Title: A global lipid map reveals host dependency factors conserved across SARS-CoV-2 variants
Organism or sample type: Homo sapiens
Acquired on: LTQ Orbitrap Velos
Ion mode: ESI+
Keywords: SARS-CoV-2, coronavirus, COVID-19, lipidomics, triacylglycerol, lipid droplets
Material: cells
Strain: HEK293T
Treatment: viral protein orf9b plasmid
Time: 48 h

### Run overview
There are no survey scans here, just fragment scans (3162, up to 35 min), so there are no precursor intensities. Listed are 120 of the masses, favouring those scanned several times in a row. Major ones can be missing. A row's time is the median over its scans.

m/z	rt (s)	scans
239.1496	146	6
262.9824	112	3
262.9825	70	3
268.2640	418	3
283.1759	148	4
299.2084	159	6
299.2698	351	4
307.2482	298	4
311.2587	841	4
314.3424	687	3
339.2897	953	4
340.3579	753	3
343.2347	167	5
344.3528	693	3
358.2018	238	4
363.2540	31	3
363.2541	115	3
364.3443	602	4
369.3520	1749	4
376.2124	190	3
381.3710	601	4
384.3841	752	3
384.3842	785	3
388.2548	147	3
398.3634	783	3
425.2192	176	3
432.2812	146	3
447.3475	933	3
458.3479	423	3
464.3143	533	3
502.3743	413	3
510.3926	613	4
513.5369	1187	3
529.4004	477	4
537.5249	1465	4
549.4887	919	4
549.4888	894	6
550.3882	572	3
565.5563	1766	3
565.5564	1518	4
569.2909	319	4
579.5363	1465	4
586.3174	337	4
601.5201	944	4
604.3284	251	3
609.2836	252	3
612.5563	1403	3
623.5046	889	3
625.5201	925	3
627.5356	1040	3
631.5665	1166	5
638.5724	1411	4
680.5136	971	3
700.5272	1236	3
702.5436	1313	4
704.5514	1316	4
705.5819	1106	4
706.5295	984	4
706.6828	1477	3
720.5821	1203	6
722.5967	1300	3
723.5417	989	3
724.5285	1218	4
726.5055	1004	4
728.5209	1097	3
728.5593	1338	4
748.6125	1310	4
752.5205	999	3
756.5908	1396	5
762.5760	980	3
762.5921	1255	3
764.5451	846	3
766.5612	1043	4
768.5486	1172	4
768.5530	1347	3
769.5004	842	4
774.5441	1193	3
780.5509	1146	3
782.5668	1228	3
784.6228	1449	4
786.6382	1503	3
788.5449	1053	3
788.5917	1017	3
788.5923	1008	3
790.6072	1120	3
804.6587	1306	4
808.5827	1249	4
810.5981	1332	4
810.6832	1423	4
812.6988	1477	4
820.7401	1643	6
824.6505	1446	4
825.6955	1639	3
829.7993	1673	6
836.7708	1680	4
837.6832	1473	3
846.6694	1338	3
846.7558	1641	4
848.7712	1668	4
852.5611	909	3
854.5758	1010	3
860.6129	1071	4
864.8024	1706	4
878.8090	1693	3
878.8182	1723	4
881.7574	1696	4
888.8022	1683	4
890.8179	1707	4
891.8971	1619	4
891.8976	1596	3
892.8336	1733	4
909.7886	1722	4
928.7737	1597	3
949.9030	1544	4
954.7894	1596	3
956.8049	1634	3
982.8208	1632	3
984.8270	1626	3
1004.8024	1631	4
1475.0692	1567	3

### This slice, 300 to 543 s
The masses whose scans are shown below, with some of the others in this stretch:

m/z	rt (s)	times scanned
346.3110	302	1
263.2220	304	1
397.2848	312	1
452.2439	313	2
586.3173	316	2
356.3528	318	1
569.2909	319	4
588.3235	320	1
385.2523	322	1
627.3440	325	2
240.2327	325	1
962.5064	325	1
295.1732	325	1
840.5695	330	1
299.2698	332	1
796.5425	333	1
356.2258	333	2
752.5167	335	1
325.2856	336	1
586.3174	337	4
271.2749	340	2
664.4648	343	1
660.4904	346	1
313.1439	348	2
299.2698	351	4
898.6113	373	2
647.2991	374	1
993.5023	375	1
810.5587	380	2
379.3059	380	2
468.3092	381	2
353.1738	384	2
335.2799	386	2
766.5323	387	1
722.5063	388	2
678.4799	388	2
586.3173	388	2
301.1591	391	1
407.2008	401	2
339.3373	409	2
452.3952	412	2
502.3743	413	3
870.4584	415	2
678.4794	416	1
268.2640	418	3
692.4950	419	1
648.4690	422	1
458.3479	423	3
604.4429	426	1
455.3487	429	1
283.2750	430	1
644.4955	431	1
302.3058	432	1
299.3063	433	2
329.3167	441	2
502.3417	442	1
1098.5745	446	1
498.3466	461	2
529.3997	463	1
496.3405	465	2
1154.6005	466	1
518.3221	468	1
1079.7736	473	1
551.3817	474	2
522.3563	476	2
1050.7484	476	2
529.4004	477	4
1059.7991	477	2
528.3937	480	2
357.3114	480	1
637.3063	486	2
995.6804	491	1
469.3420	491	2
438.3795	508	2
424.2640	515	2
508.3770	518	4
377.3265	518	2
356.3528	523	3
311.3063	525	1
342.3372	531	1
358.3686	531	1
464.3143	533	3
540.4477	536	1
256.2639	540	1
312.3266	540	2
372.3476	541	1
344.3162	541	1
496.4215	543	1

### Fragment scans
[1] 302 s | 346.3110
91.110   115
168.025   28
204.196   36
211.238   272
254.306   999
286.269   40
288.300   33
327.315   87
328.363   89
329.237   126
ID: Tentative composition C23H40NO+. This scan alone may not settle the call. Some main peaks are unassigned, so the spectrum may be mixed.

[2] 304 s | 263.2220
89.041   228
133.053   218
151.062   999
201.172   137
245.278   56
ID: Ion formula C14H31O4+; adduct and structure open. This scan alone may not settle the call. Some main peaks are unassigned, so the spectrum may be mixed.

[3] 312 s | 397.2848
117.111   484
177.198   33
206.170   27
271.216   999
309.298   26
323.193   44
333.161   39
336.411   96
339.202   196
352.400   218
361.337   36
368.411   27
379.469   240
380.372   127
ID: Tentative composition C25H37N2O2+. This scan alone may not settle the call. Some main peaks are unassigned, so the spectrum may be mixed.

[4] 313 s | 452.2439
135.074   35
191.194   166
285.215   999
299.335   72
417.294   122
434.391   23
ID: Ion formula C27H34NO5+; adduct and structure open. This scan alone may not settle the call. Some main peaks are unassigned, so the spectrum may be mixed.

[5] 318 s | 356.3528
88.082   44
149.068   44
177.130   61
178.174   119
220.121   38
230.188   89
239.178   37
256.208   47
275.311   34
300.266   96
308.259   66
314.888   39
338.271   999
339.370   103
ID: Ion formula C22H46NO2+; adduct and structure open. Some main peaks are unassigned, so the spectrum may be mixed.

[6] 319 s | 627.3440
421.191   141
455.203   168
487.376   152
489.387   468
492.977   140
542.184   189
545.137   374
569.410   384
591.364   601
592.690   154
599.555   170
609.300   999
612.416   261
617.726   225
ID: Ion formula C38H47N2O6+; adduct and structure open. Another ion of the same compound would help confirm this. Some main peaks are unassigned, so the spectrum may be mixed.

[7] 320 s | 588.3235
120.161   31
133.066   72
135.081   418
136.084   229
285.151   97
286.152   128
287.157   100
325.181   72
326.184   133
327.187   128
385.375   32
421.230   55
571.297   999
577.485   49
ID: Tentative composition C36H44NO6+. The selected precursor is its M+2 isotope peak.

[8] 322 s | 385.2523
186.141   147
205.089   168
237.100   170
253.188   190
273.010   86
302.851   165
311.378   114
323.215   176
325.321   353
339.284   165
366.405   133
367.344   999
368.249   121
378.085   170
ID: Tentative composition C20H37N2O3S+. This scan alone may not settle the call. Some main peaks are unassigned, so the spectrum may be mixed.

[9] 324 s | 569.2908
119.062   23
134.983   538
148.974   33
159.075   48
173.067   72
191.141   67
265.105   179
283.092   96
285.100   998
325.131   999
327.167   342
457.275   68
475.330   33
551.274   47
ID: Tentative composition C36H41O6+. This scan alone may not settle the call. Some main peaks are unassigned, so the spectrum may be mixed.

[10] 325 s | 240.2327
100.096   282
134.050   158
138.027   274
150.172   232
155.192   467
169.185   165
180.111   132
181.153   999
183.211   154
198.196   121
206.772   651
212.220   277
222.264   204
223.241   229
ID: Tentative composition C15H30NO+. This scan alone may not settle the call. Some main peaks are unassigned, so the spectrum may be mixed.

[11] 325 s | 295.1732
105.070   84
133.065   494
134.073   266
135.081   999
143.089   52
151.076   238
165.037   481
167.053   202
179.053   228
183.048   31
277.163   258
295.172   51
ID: Tentative composition C17H27O2S+. Estimated probability 0.79.
Assigned peaks: 105.070 = C8H9+ | 133.065 = C9H9O+ | 134.073 = C9H10O+• | 135.081 = C9H11O+ | 143.089 = C8H15S+ | 151.076 = C9H11O2+ | 165.037 = C9H9OS+ | 167.053 = C9H11OS+ | 179.053 = C10H11OS+ | 277.163 = C17H25OS+ | 295.172 = precursor

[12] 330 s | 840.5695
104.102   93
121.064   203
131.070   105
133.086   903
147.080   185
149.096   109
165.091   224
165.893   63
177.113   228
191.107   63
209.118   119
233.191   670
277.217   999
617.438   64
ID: C42H82NO15+; most likely C42H78O15 as [M+NH4]+. No structure assigned. Estimated probability 0.87.
Possible structures for C42H78O15 [M+NH4]+ (probability): 0.45 Triton X-100.14, CC(C)(C)CC(C)(C)c1ccc(OCCOCCOCCOCCOCCOCCOCCOCCOCCOCCOCCOCCOCCOCCO)cc1 | 0.15 CCCCCCCCc1ccc(OCCOCCOCCOCCOCCOCCOCCOCCOCCOCCOCCOCCOCCOCCO)cc1 | 0.40 none of these
Assigned peaks: 121.064 = C8H9O+ | 131.070 = C6H11O3+ | 133.086 = C6H13O3+ | 147.080 = C10H11O+ | 149.096 = C10H13O+ | 165.091 = C10H13O2+ | 177.113 = C8H17O4+ | 191.107 = C12H15O2+ | 209.118 = C12H17O3+ | 233.191 = C16H25O+ | 277.217 = C18H29O2+

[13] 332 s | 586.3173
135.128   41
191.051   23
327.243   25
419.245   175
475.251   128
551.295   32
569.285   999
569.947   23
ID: Ion formula C36H44NO6+; adduct and structure open. This scan alone may not settle the call.

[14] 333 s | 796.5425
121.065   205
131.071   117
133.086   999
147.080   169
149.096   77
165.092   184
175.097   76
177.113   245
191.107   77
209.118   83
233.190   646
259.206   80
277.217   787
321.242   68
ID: C40H78NO14+; most likely C40H74O14 as [M+NH4]+. No structure assigned. Estimated probability 0.91.
Possible structures for C40H74O14 [M+NH4]+ (probability): 0.46 Triton X-100.13, CC(C)(C)CC(C)(C)c1ccc(OCCOCCOCCOCCOCCOCCOCCOCCOCCOCCOCCOCCOCCO)cc1 | 0.13 CCCCCCCCc1ccc(OCCOCCOCCOCCOCCOCCOCCOCCOCCOCCOCCOCCOCCO)cc1 | 0.41 none of these
Assigned peaks: 121.065 = C8H9O+ | 131.071 = C6H11O3+ | 133.086 = C6H13O3+ | 147.080 = C10H11O+ | 149.096 = C10H13O+ | 165.092 = C10H13O2+ | 175.097 = C8H15O4+ | 177.113 = C8H17O4+ | 191.107 = C12H15O2+ | 209.118 = C12H17O3+ | 233.190 = C16H25O+ | 259.206 = C18H27O+ | 277.217 = C18H29O2+ | 321.242 = C20H33O3+

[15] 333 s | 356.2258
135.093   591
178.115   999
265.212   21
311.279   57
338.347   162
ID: Tentative composition C19H34NO3S+. This scan alone may not settle the call. Some main peaks are unassigned, so the spectrum may be mixed.

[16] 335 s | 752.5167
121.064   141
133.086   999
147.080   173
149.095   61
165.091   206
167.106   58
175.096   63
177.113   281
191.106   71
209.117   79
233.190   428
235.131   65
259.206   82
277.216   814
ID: [M+NH4]+ of C38H70O13; a weak lead is CC(C)(C)CC(C)(C)c1ccc(OCCOCCOCCOCCOCCOCCOCCOCCOCCOCCOCCOCCO)cc1 or something close to it. Estimated probability 0.51.
Possible structures for C38H70O13 [M+NH4]+ (probability): 0.42 CC(C)(C)CC(C)(C)c1ccc(OCCOCCOCCOCCOCCOCCOCCOCCOCCOCCOCCOCCO)cc1 | 0.17 CCCCCCCCc1ccc(OCCOCCOCCOCCOCCOCCOCCOCCOCCOCCOCCOCCO)cc1 | 0.41 none of these
Assigned peaks: 121.064 = C8H9O+ | 133.086 = C6H13O3+ | 147.080 = C10H11O+ | 149.095 = C10H13O+ | 165.091 = C10H13O2+ | 167.106 = C10H15O2+ | 175.096 = C8H15O4+ | 177.113 = C8H17O4+ | 191.106 = C12H15O2+ | 209.117 = C12H17O3+ | 233.190 = C16H25O+ | 259.206 = C18H27O+ | 277.216 = C18H29O2+

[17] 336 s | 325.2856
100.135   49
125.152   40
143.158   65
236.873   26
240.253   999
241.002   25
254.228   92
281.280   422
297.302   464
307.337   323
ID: Ion formula C19H37N2O2+; adduct and structure open. This scan alone may not settle the call. Some main peaks are unassigned, so the spectrum may be mixed.

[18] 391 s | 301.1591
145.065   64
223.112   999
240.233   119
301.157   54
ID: Tentative composition C22H21O+. Estimated probability 0.60.
Assigned peaks: 145.065 = C10H9O+ | 223.112 = C16H15O+ | 301.157 = precursor

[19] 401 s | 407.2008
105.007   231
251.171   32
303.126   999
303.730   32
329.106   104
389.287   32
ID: Ion formula C29H27O2+; adduct and structure open. This scan alone may not settle the call. Some main peaks are unassigned, so the spectrum may be mixed.

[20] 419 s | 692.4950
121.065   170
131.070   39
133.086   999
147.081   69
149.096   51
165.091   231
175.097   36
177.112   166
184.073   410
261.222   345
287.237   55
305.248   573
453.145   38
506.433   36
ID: Low-mass fragments fit 133.086 C6H13O3+, 121.065 C8H9O+. Formula: undetermined. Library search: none.

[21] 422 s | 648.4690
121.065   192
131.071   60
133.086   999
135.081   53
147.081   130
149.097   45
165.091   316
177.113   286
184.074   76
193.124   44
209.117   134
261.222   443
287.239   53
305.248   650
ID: C34H66NO10+; most likely C34H62O10 as [M+NH4]+. No structure assigned. Estimated probability 0.95.
Possible structures for C34H62O10 [M+NH4]+ (probability): 0.15 CCCCCCCCCCc1ccc(OCCOCCOCCOCCOCCOCCOCCOCCOCCO)cc1 (in silico) | 0.85 none of these
Assigned peaks: 121.065 = C8H9O+ | 131.071 = C6H11O3+ | 135.081 = C9H11O+ | 147.081 = C10H11O+ | 149.097 = C10H13O+ | 165.091 = C10H13O2+ | 209.117 = C12H17O3+ | 261.222 = C18H29O+ | 305.248 = C20H33O2+

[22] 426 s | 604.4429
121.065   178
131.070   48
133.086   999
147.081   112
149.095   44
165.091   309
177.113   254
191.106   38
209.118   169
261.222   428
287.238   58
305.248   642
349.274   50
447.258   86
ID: C32H62NO9+; most likely C32H58O9 as [M+NH4]+. No structure assigned. Estimated probability 0.93.
Possible structures for C32H58O9 [M+NH4]+ (probability): 0.07 CCCCCCCCCCc1ccc(OCCOCCOCCOCCOCCOCCOCCOCCO)cc1 (in silico) | 0.04 CCCCCCCC(C)(C)c1ccc(OCCOCCOCCOCCOCCOCCOCCOCCO)cc1 (in silico) | 0.89 none of these
Assigned peaks: 121.065 = C8H9O+ | 131.070 = C6H11O3+ | 147.081 = C10H11O+ | 149.095 = C10H13O+ | 165.091 = C10H13O2+ | 209.118 = C12H17O3+ | 261.222 = C18H29O+ | 287.238 = C20H31O+ | 305.248 = C20H33O2+ | 447.258 = C22H39O9+

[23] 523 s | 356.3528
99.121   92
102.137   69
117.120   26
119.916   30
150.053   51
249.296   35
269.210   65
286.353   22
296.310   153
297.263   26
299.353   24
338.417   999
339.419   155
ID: Tentative composition C22H46NO2+. Some main peaks are unassigned, so the spectrum may be mixed.

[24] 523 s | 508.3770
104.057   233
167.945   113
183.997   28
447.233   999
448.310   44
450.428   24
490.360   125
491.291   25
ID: Tentative composition C26H55NO6P+. Some main peaks are unassigned, so the spectrum may be mixed.

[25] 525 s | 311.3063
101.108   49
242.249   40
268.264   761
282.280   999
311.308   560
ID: C19H39N2O+; most likely C19H38N2O as [M+H]+. No structure assigned. Estimated probability 0.85.
Assigned peaks: 101.108 = C5H13N2+ | 242.249 = C15H32NO+ | 268.264 = C17H34NO+ | 282.280 = C18H36NO+ | 311.308 = precursor

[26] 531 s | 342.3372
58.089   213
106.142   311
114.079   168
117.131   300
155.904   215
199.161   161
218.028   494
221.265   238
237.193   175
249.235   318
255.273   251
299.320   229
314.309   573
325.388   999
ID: Tentative composition C21H44NO2+. Some main peaks are unassigned, so the spectrum may be mixed.

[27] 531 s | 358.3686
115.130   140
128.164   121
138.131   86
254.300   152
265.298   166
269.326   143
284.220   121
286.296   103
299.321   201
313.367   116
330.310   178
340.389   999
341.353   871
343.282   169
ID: Tentative composition C22H48NO2+.

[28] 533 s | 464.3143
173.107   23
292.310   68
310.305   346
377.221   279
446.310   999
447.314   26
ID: Ion formula C23H47NO6P+; adduct and structure open. This scan alone may not settle the call.

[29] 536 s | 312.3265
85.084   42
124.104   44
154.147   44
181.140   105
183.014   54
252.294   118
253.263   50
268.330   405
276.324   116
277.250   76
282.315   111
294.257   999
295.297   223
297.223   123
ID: Tentative composition C20H42NO+. Some main peaks are unassigned, so the spectrum may be mixed.

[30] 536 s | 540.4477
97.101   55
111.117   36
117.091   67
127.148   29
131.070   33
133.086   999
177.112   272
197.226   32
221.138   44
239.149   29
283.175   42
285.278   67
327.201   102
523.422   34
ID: [M+NH4]+ of C28H58O8; a weak lead is CCCCCCCCCCCCCCOCCOCCOCCOCCOCCOCCOCCO or something close to it. Estimated probability 0.60. Class: Organooxygen compounds. This scan alone may not settle the call.
Assigned peaks: 97.101 = C7H13+ | 117.091 = C6H13O2+ | 283.175 = C12H27O7+ | 285.278 = C18H37O2+ | 327.201 = C14H31O8+

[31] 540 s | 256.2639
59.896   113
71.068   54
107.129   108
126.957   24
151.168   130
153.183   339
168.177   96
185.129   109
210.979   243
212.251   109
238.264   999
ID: Tentative composition C16H34NO+. This scan alone may not settle the call. Some main peaks are unassigned, so the spectrum may be mixed.

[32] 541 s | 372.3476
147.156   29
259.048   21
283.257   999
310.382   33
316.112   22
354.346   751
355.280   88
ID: Tentative composition C22H46NO3+. Some main peaks are unassigned, so the spectrum may be mixed.

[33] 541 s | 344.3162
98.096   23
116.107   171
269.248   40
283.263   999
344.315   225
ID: C20H42NO3+; most likely C20H41NO3 as [M+H]+. No structure assigned. Estimated probability 0.98. Class: Fatty Acyls.
Possible structures for C20H41NO3 [M+H]+ (probability): 0.14 N,N-bis(2-hydroxyethyl)hexadecanamide, CCCCCCCCCCCCCCCC(=O)N(CCO)CCO | 0.06 2-(2-hydroxyethylamino)ethyl hexadecanoate, CCCCCCCCCCCCCCCC(=O)OCCNCCO (in silico) | 0.80 none of these
Assigned peaks: 116.107 = C6H14NO+ | 269.248 = C17H33O2+ | 283.263 = C18H35O2+ | 344.315 = precursor

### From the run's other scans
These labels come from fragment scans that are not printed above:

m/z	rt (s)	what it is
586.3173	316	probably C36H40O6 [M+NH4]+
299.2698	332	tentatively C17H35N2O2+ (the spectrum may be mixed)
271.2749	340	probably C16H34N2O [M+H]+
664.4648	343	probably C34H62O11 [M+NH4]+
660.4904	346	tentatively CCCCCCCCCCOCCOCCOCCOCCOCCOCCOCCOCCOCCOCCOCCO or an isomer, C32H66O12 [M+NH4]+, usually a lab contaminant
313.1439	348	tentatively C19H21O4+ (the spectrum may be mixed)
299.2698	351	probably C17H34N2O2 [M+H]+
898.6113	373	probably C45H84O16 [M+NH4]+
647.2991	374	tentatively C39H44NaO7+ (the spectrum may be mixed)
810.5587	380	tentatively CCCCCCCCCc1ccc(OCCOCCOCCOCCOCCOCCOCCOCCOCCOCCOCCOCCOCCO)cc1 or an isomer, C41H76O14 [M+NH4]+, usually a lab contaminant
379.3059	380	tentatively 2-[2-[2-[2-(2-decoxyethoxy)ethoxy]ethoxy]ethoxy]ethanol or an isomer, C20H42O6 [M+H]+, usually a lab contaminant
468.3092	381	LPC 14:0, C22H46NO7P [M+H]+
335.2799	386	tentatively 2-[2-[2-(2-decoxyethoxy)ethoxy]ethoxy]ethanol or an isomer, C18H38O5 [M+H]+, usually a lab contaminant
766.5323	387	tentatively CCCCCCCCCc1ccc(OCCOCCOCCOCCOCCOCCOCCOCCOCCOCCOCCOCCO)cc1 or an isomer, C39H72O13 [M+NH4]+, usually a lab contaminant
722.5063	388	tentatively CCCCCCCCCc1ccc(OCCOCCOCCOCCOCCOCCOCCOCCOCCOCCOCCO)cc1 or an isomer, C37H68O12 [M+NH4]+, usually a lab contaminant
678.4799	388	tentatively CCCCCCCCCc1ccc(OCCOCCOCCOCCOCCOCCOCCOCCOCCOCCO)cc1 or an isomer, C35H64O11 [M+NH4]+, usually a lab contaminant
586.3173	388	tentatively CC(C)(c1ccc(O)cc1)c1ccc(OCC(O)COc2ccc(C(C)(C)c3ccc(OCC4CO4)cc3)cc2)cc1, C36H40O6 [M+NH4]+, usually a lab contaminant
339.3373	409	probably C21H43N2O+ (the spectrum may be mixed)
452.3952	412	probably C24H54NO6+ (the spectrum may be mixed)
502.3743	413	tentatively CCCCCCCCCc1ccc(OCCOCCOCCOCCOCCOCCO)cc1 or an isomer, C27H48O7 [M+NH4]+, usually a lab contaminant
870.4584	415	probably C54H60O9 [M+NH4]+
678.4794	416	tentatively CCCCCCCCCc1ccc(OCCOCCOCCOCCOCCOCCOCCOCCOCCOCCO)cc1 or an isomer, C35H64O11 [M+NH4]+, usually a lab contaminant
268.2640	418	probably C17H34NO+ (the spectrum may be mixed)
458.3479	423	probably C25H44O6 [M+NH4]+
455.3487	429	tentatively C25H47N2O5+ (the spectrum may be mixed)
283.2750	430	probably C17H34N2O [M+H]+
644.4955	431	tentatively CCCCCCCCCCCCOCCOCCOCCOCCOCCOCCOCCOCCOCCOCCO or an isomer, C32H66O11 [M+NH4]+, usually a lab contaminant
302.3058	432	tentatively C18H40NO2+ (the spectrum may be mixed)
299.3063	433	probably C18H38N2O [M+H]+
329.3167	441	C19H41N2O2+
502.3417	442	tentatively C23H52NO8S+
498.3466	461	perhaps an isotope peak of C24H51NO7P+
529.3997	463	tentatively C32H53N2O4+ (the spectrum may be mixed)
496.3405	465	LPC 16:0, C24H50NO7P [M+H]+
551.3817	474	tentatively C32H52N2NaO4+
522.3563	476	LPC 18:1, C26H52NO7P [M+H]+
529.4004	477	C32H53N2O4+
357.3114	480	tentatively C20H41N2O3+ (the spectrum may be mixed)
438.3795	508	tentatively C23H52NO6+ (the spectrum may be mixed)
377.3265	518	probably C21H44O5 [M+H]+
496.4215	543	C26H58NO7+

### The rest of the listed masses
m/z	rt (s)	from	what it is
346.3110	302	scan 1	tentatively C23H40NO+ (the spectrum may be mixed)
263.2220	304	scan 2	probably C14H31O4+ (the spectrum may be mixed)
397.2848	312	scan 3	tentatively C25H37N2O2+ (the spectrum may be mixed)
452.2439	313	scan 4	probably C27H34NO5+ (the spectrum may be mixed)
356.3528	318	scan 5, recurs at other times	probably C22H46NO2+ (the spectrum may be mixed) (perhaps background, or a peak's tail)
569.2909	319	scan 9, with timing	probably [M+H]+ of the molecule that gives 586.3173 (C36H40O6)
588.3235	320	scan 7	perhaps an isotope peak of C36H44NO6+
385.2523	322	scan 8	tentatively C20H37N2O3S+ (the spectrum may be mixed)
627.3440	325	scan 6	probably C38H47N2O6+ (the spectrum may be mixed)
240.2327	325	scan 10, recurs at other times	tentatively C15H30NO+ (the spectrum may be mixed) (perhaps background, or a peak's tail)
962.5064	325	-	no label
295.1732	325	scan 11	tentatively C17H27O2S+
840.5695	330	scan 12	probably C42H78O15 [M+NH4]+
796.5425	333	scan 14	probably C40H74O14 [M+NH4]+
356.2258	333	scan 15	tentatively C19H34NO3S+ (the spectrum may be mixed)
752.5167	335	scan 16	tentatively CC(C)(C)CC(C)(C)c1ccc(OCCOCCOCCOCCOCCOCCOCCOCCOCCOCCOCCOCCO)cc1 or an isomer, C38H70O13 [M+NH4]+, usually a lab contaminant
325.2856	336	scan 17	probably C19H37N2O2+ (the spectrum may be mixed)
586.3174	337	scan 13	probably C36H44NO6+
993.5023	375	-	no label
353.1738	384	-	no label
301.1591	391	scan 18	tentatively C22H21O+
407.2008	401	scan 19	probably C29H27O2+ (the spectrum may be mixed)
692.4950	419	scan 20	no label
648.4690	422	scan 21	probably C34H62O10 [M+NH4]+
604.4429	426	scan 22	probably C32H58O9 [M+NH4]+
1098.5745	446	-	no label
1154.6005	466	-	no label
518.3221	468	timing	probably [M+Na]+ of the molecule that gives 496.3405 (LPC 16:0)
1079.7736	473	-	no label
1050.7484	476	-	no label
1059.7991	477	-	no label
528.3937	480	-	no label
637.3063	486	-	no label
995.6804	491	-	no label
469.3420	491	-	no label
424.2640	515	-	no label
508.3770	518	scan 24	tentatively C26H55NO6P+ (the spectrum may be mixed)
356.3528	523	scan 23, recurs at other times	tentatively C22H46NO2+ (the spectrum may be mixed) (perhaps background, or a peak's tail)
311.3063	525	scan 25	probably C19H38N2O [M+H]+
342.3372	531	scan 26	tentatively C21H44NO2+ (the spectrum may be mixed)
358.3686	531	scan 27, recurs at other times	tentatively C22H48NO2+ (perhaps background, or a peak's tail)
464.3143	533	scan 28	probably C23H47NO6P+
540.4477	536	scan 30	tentatively CCCCCCCCCCCCCCOCCOCCOCCOCCOCCOCCOCCO or an isomer, C28H58O8 [M+NH4]+, usually a lab contaminant
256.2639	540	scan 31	tentatively C16H34NO+ (the spectrum may be mixed)
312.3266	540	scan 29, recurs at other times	tentatively C20H42NO+ (the spectrum may be mixed) (perhaps background, or a peak's tail)
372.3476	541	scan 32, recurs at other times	tentatively C22H46NO3+ (the spectrum may be mixed) (perhaps background, or a peak's tail)
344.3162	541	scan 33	probably C20H41NO3 [M+H]+

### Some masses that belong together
- At 316 s, 2 masses probably come from one molecule, C36H40O6: 586.3173 [M+NH4]+ and 569.2909 [M+H]+.
- At 465 s, 2 masses probably come from one molecule, LPC 16:0 (C24H50NO7P): 496.3405 [M+H]+ and 518.3221 [M+Na]+.